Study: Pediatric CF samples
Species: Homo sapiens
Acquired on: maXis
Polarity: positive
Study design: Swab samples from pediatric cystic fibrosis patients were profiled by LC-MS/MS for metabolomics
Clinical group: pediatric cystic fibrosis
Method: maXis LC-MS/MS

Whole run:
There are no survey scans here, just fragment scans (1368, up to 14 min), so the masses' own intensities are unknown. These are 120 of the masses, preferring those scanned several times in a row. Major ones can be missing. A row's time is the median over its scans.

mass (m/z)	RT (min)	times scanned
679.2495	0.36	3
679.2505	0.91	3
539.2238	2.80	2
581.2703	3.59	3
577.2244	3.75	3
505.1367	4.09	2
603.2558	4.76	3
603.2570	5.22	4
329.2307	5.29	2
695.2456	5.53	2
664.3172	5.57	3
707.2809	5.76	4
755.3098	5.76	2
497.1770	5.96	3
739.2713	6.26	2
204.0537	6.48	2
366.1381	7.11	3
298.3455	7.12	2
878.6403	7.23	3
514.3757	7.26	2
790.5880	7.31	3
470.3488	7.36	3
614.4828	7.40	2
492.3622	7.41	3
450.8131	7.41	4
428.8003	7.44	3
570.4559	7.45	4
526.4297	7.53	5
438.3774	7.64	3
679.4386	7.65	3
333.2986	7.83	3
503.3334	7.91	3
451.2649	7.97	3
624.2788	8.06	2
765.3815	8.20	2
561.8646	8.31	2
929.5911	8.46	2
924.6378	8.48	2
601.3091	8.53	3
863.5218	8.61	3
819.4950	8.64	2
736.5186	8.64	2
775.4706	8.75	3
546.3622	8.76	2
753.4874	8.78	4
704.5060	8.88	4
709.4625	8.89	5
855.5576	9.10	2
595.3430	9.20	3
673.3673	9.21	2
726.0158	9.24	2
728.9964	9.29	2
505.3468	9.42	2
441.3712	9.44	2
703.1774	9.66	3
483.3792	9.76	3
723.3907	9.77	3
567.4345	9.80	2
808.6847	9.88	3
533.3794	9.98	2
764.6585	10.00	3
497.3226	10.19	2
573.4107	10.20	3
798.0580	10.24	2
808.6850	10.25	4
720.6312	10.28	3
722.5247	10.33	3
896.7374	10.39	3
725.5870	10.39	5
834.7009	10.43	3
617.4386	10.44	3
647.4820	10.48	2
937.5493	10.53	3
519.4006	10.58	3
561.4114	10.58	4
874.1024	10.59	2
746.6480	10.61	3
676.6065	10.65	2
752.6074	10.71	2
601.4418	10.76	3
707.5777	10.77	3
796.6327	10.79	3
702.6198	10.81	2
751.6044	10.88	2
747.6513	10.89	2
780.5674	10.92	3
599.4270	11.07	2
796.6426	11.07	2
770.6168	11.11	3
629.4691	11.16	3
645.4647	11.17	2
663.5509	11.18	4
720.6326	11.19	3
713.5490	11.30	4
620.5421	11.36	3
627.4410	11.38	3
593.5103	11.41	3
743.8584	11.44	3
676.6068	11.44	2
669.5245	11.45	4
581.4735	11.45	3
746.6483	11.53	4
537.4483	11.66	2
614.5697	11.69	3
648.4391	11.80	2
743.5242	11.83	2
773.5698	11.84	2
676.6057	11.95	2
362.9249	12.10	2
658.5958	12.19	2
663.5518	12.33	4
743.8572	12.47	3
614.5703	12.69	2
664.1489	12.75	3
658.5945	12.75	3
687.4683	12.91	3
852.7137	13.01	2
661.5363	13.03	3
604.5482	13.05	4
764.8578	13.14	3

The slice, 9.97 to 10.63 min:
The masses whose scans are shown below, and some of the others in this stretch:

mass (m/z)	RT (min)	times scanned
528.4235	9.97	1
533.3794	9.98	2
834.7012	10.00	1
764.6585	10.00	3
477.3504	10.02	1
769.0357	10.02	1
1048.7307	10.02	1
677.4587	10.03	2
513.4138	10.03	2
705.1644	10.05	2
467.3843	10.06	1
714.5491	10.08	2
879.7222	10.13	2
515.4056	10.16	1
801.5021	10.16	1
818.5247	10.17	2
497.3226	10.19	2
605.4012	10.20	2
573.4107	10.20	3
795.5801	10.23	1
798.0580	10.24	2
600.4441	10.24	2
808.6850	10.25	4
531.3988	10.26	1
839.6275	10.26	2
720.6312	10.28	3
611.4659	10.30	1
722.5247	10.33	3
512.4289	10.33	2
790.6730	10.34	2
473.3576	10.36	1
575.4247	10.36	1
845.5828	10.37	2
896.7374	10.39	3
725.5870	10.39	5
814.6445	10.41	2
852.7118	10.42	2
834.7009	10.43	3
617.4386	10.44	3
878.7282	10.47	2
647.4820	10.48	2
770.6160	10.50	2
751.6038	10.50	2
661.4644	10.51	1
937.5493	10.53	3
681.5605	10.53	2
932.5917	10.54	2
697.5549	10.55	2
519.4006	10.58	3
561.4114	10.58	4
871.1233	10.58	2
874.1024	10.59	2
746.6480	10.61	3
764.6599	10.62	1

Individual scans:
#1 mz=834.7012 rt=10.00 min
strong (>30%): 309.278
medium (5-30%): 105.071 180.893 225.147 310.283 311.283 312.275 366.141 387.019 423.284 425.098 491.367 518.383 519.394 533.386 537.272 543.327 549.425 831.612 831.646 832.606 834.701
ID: No annotation.

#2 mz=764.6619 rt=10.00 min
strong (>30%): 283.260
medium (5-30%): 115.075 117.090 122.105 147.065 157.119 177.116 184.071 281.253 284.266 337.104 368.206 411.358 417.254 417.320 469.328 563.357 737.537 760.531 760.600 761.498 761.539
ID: Ion formula probably C43H90NO9+. A better scan would help confirm this.

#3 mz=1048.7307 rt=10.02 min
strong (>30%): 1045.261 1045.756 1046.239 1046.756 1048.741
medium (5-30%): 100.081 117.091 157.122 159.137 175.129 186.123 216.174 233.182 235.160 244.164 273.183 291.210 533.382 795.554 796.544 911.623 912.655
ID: Fragments with one fitting formula: 157.122 C9H17O2+.

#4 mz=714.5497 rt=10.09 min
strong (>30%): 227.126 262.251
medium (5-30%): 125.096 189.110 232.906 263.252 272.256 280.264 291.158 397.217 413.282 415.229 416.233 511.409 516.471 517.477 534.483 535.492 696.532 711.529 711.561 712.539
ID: Probably HexCer 34:2;O3, C40H75NO9, as [M+H]+. (p = 0.75).
Annotated peaks: 125.096: C8H13O+; 227.126: C12H19O4+; 262.251: C18H32N+; 280.264: C18H34NO+; 291.158: C17H23O4+; 517.477: C38H61+

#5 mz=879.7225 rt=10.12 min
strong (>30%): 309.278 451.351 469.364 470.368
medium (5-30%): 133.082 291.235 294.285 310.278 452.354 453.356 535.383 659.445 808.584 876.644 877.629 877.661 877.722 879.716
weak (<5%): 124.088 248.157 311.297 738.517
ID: Ion formula probably C58H96NaO4+. A better scan would help confirm this.

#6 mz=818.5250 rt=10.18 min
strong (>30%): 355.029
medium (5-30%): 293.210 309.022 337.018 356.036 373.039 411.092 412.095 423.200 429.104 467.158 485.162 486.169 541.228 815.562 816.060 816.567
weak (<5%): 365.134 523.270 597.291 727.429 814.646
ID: Ion formula probably C42H76NO14+. This ion alone may not settle the call. (p = 0.76).
Annotated peaks: 293.210: C18H29O3+; 309.022: C13H9O9+; 337.018: C14H9O10+; 355.029: C14H11O11+; 373.039: C14H13O12+; 411.092: C18H19O11+; 423.200: C22H31O8+

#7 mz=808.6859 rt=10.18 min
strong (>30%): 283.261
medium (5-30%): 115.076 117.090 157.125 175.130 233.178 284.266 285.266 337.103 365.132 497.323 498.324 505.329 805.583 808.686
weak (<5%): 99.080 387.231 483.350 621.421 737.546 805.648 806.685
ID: Tentatively CCCCCCCCCCCCCCCC(=O)OCCOCCOCCOCCOCCOCCOCCOCCOCCCCCCCCCCCCC or a related isomer (C45H90O10, [M+NH4]+). A better scan would help confirm this. (p = 0.70).
Annotated peaks: 99.080: C6H11O+; 115.076: C6H11O2+; 117.090: C6H13O2+; 283.261: C18H35O2+; 483.350: C24H51O9+; 498.324: C23H48NO10+; 808.686: C45H94NO10+ (precursor)

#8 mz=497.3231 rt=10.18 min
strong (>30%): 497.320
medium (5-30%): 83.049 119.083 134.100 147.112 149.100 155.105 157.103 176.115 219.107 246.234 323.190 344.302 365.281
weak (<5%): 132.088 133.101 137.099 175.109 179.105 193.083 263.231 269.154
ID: Ion formula probably C29H46NaO5+. This ion alone may not settle the call.

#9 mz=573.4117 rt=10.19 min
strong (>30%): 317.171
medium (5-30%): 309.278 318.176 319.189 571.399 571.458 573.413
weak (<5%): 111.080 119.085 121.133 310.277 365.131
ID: Likely formula C33H58O6 ([M+Na]+, ion C33H58NaO6+). (p = 0.85).
Annotated peaks: 309.278: C20H37O2+; 317.171: C17H26NaO4+; 319.189: C19H27O4+; 573.413: C33H58NaO6+ (precursor)

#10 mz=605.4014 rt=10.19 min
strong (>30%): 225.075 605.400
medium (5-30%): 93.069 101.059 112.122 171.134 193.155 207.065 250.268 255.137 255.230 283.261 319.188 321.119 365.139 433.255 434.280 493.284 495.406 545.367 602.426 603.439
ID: Ion formula probably C33H58NaO8+. This ion alone may not settle the call.

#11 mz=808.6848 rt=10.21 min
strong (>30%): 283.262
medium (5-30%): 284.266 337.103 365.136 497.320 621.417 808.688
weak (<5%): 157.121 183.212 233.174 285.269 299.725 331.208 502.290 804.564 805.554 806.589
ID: Tentatively CCCCCCCCCCCCCCCC(=O)OCCOCCOCCOCCOCCOCCOCCOCCOCCCCCCCCCCCCC or a related isomer (C45H90O10, [M+NH4]+). A better scan would help confirm this. (p = 0.70).
Annotated peaks: 233.174: C12H25O4+; 283.262: C18H35O2+; 808.688: C45H94NO10+ (precursor)

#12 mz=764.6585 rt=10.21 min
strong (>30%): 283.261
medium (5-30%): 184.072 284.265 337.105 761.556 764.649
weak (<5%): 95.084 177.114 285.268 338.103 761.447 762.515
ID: Tentatively CCCCCCCCCCCCCCCC(=O)OCCOCCOCCOCCOCCOCCOCCOCCCCCCCCCCCCC or a related isomer (C43H86O9, [M+NH4]+). (p = 0.50).
Annotated peaks: 283.261: C18H35O2+

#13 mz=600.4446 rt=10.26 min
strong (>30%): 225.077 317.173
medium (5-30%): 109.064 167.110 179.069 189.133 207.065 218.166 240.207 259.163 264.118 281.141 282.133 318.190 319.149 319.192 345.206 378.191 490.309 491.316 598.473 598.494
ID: Ion formula probably C33H62NO8+. A better scan would help confirm this. (p = 0.78).
Annotated peaks: 109.064: C7H9O+; 179.069: C10H11O3+; 207.065: C11H11O4+; 218.166: C15H22O+•; 225.077: C14H11NO2+•; 281.141: C18H19NO2+•; 282.133: C14H20NO5+; 317.173: C19H25O4+; 318.190: C15H28NO6+; 319.192: C22H25NO+•

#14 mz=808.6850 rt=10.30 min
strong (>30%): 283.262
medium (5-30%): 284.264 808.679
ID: Tentatively CCCCCCCCCCCCCCCC(=O)OCCOCCOCCOCCOCCOCCOCCOCCOCCCCCCCCCCCCC or a related isomer (C45H90O10, [M+NH4]+). (p = 0.60).
Annotated peaks: 283.262: C18H35O2+; 808.679: C45H94NO10+ (precursor)

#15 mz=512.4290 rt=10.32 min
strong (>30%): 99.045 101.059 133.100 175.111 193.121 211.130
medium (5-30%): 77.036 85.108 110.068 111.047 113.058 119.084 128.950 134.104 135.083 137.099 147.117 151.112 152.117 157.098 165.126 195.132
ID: Likely formula C30H54O5 ([M+NH4]+, ion C30H58NO5+). A better scan would help confirm this. (p = 0.72).
Annotated peaks: 101.059: C5H9O2+; 119.084: C9H11+; 133.100: C10H13+; 147.117: C11H15+; 151.112: C10H15O+; 165.126: C11H17O+; 175.111: C12H15O+; 193.121: C12H17O2+

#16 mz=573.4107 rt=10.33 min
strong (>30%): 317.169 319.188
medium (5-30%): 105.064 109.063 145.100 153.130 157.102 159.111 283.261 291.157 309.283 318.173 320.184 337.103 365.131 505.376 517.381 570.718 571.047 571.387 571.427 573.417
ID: Composition C33H58NaO6+; not identified further. A better scan would help confirm this. Some main peaks are unassigned, so the spectrum may be mixed.

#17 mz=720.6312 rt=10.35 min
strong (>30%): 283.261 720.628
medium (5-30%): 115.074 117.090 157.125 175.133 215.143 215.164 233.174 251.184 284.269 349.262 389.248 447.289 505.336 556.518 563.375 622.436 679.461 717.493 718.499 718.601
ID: Candidate ion formulas, none certain: C41H86NO8+, score 0.47.

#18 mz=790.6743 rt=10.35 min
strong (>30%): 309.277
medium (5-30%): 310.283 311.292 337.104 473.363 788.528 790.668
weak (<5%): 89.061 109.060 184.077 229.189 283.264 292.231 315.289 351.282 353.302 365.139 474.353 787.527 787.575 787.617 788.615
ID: Ion formula probably C45H92NO9+. This ion alone may not settle the call. (p = 0.74).
Annotated peaks: 309.277: C20H37O2+; 790.668: C45H92NO9+ (precursor)

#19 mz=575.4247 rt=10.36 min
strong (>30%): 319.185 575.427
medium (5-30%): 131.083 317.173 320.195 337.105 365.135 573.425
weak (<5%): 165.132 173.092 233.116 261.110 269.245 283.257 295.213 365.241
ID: Composition C33H60NaO6+; not identified further. A better scan would help confirm this.

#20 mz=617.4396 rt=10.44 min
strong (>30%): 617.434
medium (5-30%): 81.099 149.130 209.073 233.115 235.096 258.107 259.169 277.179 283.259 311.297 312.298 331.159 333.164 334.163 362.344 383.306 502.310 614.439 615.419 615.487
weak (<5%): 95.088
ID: Unknown.

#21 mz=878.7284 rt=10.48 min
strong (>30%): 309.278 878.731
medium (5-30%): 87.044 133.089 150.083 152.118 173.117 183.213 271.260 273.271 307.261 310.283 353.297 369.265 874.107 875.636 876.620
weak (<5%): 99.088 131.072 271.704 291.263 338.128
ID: Fragments with one fitting formula: 173.117 C9H17O3+, 152.118 C8H14N3+, 87.044 C4H7O2+.

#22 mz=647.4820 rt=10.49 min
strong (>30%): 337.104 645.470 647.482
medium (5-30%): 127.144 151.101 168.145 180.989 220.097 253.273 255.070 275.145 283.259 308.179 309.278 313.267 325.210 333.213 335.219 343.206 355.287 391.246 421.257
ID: Not annotated.

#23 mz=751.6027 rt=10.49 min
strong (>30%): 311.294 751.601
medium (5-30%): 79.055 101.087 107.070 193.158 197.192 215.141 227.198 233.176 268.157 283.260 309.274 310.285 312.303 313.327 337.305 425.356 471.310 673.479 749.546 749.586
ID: Fragments with one fitting formula: 107.070 C4H11O3+, 79.055 C6H7+.

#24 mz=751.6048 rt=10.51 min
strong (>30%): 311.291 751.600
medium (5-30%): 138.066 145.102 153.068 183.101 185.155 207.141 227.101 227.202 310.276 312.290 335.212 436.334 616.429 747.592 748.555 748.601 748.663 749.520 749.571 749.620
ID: Not annotated.

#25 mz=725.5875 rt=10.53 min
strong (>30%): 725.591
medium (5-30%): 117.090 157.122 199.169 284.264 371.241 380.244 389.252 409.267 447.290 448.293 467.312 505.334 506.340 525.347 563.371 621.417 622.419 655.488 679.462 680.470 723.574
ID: Fragments with one fitting formula: 157.122 C9H17O2+.

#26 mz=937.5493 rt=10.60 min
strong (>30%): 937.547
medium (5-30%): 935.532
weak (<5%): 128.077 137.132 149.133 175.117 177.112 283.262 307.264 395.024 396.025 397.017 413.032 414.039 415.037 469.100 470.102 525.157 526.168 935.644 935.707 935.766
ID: Ion formula probably C50H81O16+.

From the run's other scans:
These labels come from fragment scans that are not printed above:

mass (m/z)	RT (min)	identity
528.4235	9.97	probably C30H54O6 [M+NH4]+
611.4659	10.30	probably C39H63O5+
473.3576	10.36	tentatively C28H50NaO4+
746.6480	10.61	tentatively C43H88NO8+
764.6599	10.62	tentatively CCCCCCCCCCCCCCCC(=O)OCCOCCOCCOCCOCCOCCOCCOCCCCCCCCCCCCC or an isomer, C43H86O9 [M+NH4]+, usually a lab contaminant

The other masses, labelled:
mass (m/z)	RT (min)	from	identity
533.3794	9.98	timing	probably [M+Na]+ of the molecule that gives 528.4235 (C30H54O6)
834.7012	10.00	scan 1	unknown
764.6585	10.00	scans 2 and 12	tentatively CCCCCCCCCCCCCCCC(=O)OCCOCCOCCOCCOCCOCCOCCOCCCCCCCCCCCCC or an isomer, C43H86O9 [M+NH4]+, usually a lab contaminant
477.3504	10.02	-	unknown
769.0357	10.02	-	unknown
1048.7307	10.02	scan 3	unknown
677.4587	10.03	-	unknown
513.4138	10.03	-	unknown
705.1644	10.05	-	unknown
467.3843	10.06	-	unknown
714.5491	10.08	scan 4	likely HexCer 34:2;O3, C40H75NO9 [M+H]+
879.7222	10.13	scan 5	tentatively C58H96NaO4+
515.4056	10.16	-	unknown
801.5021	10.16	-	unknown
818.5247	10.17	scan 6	tentatively C42H76NO14+
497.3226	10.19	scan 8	tentatively C29H46NaO5+
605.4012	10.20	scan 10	tentatively C33H58NaO8+
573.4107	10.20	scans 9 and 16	probably C33H58O6 [M+Na]+
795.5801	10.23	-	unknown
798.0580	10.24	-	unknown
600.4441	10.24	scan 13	tentatively C33H62NO8+
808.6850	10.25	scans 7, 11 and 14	tentatively CCCCCCCCCCCCCCCC(=O)OCCOCCOCCOCCOCCOCCOCCOCCOCCCCCCCCCCCCC or an isomer, C45H90O10 [M+NH4]+, usually a lab contaminant
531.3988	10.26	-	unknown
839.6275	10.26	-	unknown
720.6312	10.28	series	likely an ethoxylated polymer, one of a series 44.026 Da apart in neutral mass
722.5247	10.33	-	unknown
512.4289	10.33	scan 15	probably C30H54O5 [M+NH4]+
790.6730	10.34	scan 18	tentatively C45H92NO9+
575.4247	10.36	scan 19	probably C33H60NaO6+
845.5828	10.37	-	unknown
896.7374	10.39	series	likely an ethoxylated polymer, one of a series 44.026 Da apart in neutral mass
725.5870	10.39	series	likely an ethoxylated polymer, one of a series 44.026 Da apart in neutral mass
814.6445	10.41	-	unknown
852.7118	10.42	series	likely an ethoxylated polymer, one of a series 44.026 Da apart in neutral mass
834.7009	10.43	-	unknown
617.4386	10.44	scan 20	unknown
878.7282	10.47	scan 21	unknown
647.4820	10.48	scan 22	unknown
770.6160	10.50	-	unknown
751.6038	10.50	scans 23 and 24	unknown
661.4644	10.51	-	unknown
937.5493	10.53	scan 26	tentatively C50H81O16+
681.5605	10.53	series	likely an ethoxylated polymer, one of a series 44.026 Da apart in neutral mass
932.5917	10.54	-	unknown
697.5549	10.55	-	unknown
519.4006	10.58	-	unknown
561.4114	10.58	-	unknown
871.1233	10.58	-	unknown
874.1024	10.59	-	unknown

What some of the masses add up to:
- At 9.97 min, 2 masses probably come from one molecule, C30H54O6: 528.4235 [M+NH4]+ and 533.3794 [M+Na]+.